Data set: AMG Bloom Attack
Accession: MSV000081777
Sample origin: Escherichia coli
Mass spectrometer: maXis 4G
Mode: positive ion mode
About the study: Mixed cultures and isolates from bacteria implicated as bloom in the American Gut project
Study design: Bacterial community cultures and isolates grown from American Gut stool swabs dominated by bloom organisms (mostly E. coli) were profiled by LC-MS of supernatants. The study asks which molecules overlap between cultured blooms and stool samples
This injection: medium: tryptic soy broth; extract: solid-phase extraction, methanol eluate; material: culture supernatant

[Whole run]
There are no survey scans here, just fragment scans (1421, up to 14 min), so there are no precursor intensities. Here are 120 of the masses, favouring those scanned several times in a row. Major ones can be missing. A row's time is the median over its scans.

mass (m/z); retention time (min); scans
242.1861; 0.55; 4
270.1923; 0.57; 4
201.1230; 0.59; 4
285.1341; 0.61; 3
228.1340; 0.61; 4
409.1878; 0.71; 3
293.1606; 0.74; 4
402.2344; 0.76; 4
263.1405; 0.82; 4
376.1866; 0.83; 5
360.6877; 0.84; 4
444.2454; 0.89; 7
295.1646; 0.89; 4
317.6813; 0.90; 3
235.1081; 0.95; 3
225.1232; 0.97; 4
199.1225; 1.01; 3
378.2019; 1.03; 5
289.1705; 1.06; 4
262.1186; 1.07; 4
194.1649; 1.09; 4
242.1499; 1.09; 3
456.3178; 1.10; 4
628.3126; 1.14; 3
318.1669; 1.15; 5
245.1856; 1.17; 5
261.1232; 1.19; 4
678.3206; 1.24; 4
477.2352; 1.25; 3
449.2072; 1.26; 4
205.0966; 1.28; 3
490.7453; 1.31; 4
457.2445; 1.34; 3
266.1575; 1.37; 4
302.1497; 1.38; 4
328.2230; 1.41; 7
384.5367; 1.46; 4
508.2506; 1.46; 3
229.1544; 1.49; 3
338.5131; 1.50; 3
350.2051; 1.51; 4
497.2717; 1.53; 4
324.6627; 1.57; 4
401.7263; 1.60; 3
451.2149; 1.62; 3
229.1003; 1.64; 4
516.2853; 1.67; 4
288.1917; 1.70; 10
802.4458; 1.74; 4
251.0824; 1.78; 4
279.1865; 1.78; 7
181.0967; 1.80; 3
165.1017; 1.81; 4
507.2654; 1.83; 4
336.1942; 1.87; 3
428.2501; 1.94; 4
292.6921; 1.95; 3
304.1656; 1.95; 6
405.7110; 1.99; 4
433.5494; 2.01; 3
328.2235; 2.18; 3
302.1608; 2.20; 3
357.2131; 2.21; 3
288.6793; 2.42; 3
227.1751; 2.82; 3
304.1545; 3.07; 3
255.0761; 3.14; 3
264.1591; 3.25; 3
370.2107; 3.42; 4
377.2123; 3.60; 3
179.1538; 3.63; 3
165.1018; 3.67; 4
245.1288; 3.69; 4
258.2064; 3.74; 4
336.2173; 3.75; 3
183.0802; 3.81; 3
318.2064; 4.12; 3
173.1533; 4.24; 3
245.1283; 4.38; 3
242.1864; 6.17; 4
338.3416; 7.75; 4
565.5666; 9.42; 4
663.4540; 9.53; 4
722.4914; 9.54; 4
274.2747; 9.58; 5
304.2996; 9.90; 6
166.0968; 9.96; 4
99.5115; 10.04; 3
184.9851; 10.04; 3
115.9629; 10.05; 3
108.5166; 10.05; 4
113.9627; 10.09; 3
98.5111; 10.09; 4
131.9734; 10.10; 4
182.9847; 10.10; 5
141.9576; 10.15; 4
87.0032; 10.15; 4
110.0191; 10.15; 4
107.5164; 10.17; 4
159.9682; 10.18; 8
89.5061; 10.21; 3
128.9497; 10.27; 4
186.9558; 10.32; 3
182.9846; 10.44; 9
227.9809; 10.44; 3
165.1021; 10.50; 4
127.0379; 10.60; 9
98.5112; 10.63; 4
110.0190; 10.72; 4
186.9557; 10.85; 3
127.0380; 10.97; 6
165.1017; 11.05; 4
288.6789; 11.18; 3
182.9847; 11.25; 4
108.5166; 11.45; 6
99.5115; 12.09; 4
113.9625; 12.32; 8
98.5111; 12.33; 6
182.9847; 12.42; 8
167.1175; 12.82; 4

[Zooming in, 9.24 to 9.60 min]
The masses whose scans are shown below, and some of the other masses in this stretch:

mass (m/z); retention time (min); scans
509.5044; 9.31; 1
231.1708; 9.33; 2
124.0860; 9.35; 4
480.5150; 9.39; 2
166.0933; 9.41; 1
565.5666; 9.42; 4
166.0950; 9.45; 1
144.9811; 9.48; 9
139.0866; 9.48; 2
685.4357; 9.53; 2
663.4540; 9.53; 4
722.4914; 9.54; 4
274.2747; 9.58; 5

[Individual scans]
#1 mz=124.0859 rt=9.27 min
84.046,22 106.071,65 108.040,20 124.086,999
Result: The ion is C6H10N3+. A better scan would help confirm this.

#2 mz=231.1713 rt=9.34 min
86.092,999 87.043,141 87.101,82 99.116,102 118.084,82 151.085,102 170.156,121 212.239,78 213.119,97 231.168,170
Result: C11H23N2O3+; most likely C11H22N2O3 as [M+H]+. No structure assigned.

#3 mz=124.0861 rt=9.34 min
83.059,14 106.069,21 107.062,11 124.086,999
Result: Best ion formula, uncertain: C6H10N3+.

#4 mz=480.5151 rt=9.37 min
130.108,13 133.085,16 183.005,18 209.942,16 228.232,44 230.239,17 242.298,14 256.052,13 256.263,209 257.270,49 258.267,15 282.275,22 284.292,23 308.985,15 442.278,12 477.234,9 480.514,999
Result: Best ion formula, uncertain: C32H66NO+. A better scan would help confirm this.
Chance of each structure for C32H65NO [M+H]+:
  N-hexadecylhexadecanamide, CCCCCCCCCCCCCCCCNC(=O)CCCCCCCCCCCCCCC: 25%
  N-octadecyltetradecanamide, CCCCCCCCCCCCCCCCCCNC(=O)CCCCCCCCCCCCC: 19%
  something else: 56%
Peak formulas, by exact mass:
  480.514 C32H66NO+ (precursor)
  284.292 C18H38NO+
  282.275 C18H36NO+
  256.263 C16H34NO+
  228.232 C14H30NO+

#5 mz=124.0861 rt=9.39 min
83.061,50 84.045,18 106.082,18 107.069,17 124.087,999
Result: Best ion formula, uncertain: C6H10N3+.

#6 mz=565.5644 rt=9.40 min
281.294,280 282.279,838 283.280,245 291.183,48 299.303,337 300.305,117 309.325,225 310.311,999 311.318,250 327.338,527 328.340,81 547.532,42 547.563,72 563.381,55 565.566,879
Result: [M+H]+ of C36H72N2O2; probably N-[2-(hexadecanoylamino)ethyl]octadecanamide, CCCCCCCCCCCCCCCCCC(=O)NCCNC(=O)CCCCCCCCCCCCCCC or a near isomer.
Peak formulas, by exact mass:
  565.566 C36H73N2O2+ (precursor)
  327.338 C20H43N2O+
  310.311 C20H40NO+
  309.325 C20H41N2+
  299.303 C18H39N2O+
  282.279 C18H36NO+
  281.294 C18H37N2+

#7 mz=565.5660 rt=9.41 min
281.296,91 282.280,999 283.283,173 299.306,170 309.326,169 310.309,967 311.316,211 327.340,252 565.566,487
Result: [M+H]+ of C36H72N2O2; probably N-[2-(hexadecanoylamino)ethyl]octadecanamide, CCCCCCCCCCCCCCCCCC(=O)NCCNC(=O)CCCCCCCCCCCCCCC or a near isomer. Class: Fatty Acyls.
Peak formulas, by exact mass:
  565.566 C36H73N2O2+ (precursor)
  310.309 C20H40NO+
  309.326 C20H41N2+
  299.306 C18H39N2O+
  282.280 C18H36NO+
  281.296 C18H37N2+

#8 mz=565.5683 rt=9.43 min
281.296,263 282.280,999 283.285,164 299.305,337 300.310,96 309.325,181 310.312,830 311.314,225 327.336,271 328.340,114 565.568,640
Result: [M+H]+ of C36H72N2O2; probably N-[2-(hexadecanoylamino)ethyl]octadecanamide, CCCCCCCCCCCCCCCCCC(=O)NCCNC(=O)CCCCCCCCCCCCCCC or a near isomer. Class: Fatty Acyls.
Peak formulas, by exact mass:
  565.568 C36H73N2O2+ (precursor)
  327.336 C20H43N2O+
  309.325 C20H41N2+
  299.305 C18H39N2O+
  282.280 C18H36NO+
  281.296 C18H37N2+

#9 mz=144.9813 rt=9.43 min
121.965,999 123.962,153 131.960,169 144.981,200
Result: Likely inorganic or metal-containing ion.

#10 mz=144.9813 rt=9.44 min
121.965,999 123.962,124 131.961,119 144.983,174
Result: Likely inorganic or metal-containing ion.

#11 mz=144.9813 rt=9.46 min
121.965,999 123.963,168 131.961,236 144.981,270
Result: Likely inorganic or metal-containing ion.

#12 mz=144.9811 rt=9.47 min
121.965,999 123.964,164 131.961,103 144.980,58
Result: Likely inorganic or metal-containing ion. A better scan would help confirm this.

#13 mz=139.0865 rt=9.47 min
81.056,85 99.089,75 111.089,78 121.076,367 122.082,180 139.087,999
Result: C7H11N2O+; most likely C7H10N2O as [M+H]+. No structure assigned.
Peak formulas, by exact mass:
  139.087 C7H11N2O+ (precursor)
  121.076 C7H9N2+ loss of H2O
  111.089 C6H11N2+ loss of CO

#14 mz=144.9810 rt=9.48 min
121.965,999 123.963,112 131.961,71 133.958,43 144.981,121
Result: Likely inorganic or metal-containing ion. A better scan would help confirm this.

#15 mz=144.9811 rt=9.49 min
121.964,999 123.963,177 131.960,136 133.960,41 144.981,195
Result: Likely inorganic or metal-containing ion. A better scan would help confirm this.

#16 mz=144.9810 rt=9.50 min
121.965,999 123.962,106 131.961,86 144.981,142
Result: Likely inorganic or metal-containing ion.

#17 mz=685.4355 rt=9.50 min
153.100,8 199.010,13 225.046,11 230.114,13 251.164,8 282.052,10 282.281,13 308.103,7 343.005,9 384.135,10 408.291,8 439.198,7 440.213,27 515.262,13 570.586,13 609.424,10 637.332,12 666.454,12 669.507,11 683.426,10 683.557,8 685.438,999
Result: The ion is C42H63NaO4P+. Another ion of the same compound would help confirm this.

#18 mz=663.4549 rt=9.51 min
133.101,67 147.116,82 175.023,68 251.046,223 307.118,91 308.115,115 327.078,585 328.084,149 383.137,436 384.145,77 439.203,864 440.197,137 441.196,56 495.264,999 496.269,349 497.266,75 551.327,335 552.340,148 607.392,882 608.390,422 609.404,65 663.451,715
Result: Tentative: Tris(2,4-di-tert-butylphenyl)phosphate (C42H63O4P, [M+H]+), CC(C)(C)c1ccc(OP(=O)(Oc2ccc(C(C)(C)C)cc2C(C)(C)C)Oc2ccc(C(C)(C)C)cc2C(C)(C)C)c(C(C)(C)C)c1, or a close isomer.
Peak formulas, by exact mass:
  663.451 C42H64O4P+ (precursor)
  609.404 C38H58O4P+ loss of C4H6
  607.392 C38H56O4P+ loss of C4H8
  551.327 C34H48O4P+
  495.264 C30H40O4P+
  439.203 C26H32O4P+
  383.137 C22H24O4P+

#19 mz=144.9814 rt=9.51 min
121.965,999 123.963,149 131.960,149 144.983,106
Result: Likely inorganic or metal-containing ion.

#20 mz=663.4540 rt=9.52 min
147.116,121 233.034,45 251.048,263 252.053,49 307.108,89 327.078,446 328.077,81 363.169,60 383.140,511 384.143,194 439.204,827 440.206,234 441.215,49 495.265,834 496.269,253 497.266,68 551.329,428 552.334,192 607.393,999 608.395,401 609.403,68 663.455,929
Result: Putatively Tris(2,4-di-tert-butylphenyl)phosphate (C42H63O4P, [M+H]+): CC(C)(C)c1ccc(OP(=O)(Oc2ccc(C(C)(C)C)cc2C(C)(C)C)Oc2ccc(C(C)(C)C)cc2C(C)(C)C)c(C(C)(C)C)c1. Belongs to Organic acids and derivatives > Organic phosphoric acids and derivatives.
Peak formulas, by exact mass:
  663.455 C42H64O4P+ (precursor)
  609.403 C38H58O4P+ loss of C4H6
  607.393 C38H56O4P+ loss of C4H8
  551.329 C34H48O4P+
  495.265 C30H40O4P+
  441.215 C26H34O4P+
  439.204 C26H32O4P+
  383.140 C22H24O4P+

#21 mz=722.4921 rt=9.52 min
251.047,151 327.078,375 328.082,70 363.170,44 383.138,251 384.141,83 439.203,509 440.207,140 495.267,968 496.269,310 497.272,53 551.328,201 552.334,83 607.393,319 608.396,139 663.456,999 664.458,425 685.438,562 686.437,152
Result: Best ion formula, uncertain: C44H69NO5P+.
Peak formulas, by exact mass:
  663.456 C42H64O4P+ loss of C2H5NO
  607.393 C38H56O4P+
  551.328 C34H48O4P+
  495.267 C30H40O4P+
  439.203 C26H32O4P+

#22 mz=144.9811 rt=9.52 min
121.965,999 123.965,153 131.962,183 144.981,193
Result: Likely inorganic or metal-containing ion.

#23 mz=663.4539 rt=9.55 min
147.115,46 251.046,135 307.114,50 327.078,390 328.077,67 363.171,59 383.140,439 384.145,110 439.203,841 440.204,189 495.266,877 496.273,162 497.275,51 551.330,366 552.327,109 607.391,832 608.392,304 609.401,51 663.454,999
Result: C42H63O4P, seen as [M+H]+. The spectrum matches Tris(2,4-di-tert-butylphenyl)phosphate, CC(C)(C)c1ccc(OP(=O)(Oc2ccc(C(C)(C)C)cc2C(C)(C)C)Oc2ccc(C(C)(C)C)cc2C(C)(C)C)c(C(C)(C)C)c1 (MSI level 2).
Peak formulas, by exact mass:
  663.454 C42H64O4P+ (precursor)
  609.401 C38H58O4P+ loss of C4H6
  607.391 C38H56O4P+ loss of C4H8
  551.330 C34H48O4P+
  495.266 C30H40O4P+
  439.203 C26H32O4P+
  383.140 C22H24O4P+

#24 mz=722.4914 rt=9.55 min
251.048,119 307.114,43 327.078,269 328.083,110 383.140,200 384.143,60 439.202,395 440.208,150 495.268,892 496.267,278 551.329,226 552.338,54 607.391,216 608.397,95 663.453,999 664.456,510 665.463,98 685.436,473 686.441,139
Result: Best ion formula, uncertain: C44H69NO5P+.
Peak formulas, by exact mass:
  665.463 C42H66O4P+ loss of C2H3NO
  663.453 C42H64O4P+ loss of C2H5NO
  607.391 C38H56O4P+
  551.329 C34H48O4P+
  495.268 C30H40O4P+
  439.202 C26H32O4P+

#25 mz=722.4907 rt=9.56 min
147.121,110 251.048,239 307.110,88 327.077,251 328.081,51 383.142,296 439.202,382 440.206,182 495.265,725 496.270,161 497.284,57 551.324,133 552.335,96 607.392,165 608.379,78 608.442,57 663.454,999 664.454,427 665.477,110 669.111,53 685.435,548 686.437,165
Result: Best ion formula, uncertain: C44H69NO5P+.
Peak formulas, by exact mass:
  663.454 C42H64O4P+ loss of C2H5NO
  608.379 C37H55NO4P+
  607.392 C38H56O4P+
  551.324 C34H48O4P+
  495.265 C30H40O4P+
  439.202 C26H32O4P+

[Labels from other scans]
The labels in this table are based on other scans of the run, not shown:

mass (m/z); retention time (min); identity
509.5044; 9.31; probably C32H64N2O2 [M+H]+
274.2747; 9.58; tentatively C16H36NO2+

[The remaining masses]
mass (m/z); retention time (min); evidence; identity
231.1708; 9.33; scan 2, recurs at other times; probably C11H22N2O3 [M+H]+ (perhaps background, or a peak's tail)
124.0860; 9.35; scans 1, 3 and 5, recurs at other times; probably C6H10N3+ (perhaps background, or a peak's tail)
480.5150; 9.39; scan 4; tentatively C32H66NO+
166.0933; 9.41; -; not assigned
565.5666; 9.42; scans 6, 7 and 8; likely N-[2-(hexadecanoylamino)ethyl]octadecanamide or an isomer, C36H72N2O2 [M+H]+, usually a lab contaminant
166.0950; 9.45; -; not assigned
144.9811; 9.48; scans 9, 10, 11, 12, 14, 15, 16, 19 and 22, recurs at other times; probably an inorganic or metal-containing ion (perhaps background, or a peak's tail)
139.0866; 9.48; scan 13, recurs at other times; probably C7H10N2O [M+H]+ (perhaps background, or a peak's tail)
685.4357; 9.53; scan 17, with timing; probably [M+Na]+ of the molecule that gives 663.4540 (putatively Tris(2,4-di-tert-butylphenyl)phosphate), usually a lab contaminant
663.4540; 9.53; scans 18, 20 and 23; putatively Tris(2,4-di-tert-butylphenyl)phosphate, C42H63O4P [M+H]+, usually a lab contaminant
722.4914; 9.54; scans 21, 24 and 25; tentatively C44H69NO5P+

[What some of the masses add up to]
- At 9.53 min, 2 masses probably come from one molecule, putatively Tris(2,4-di-tert-butylphenyl)phosphate (C42H63O4P), usually a lab contaminant: 663.4540 [M+H]+ and 685.4357 [M+Na]+.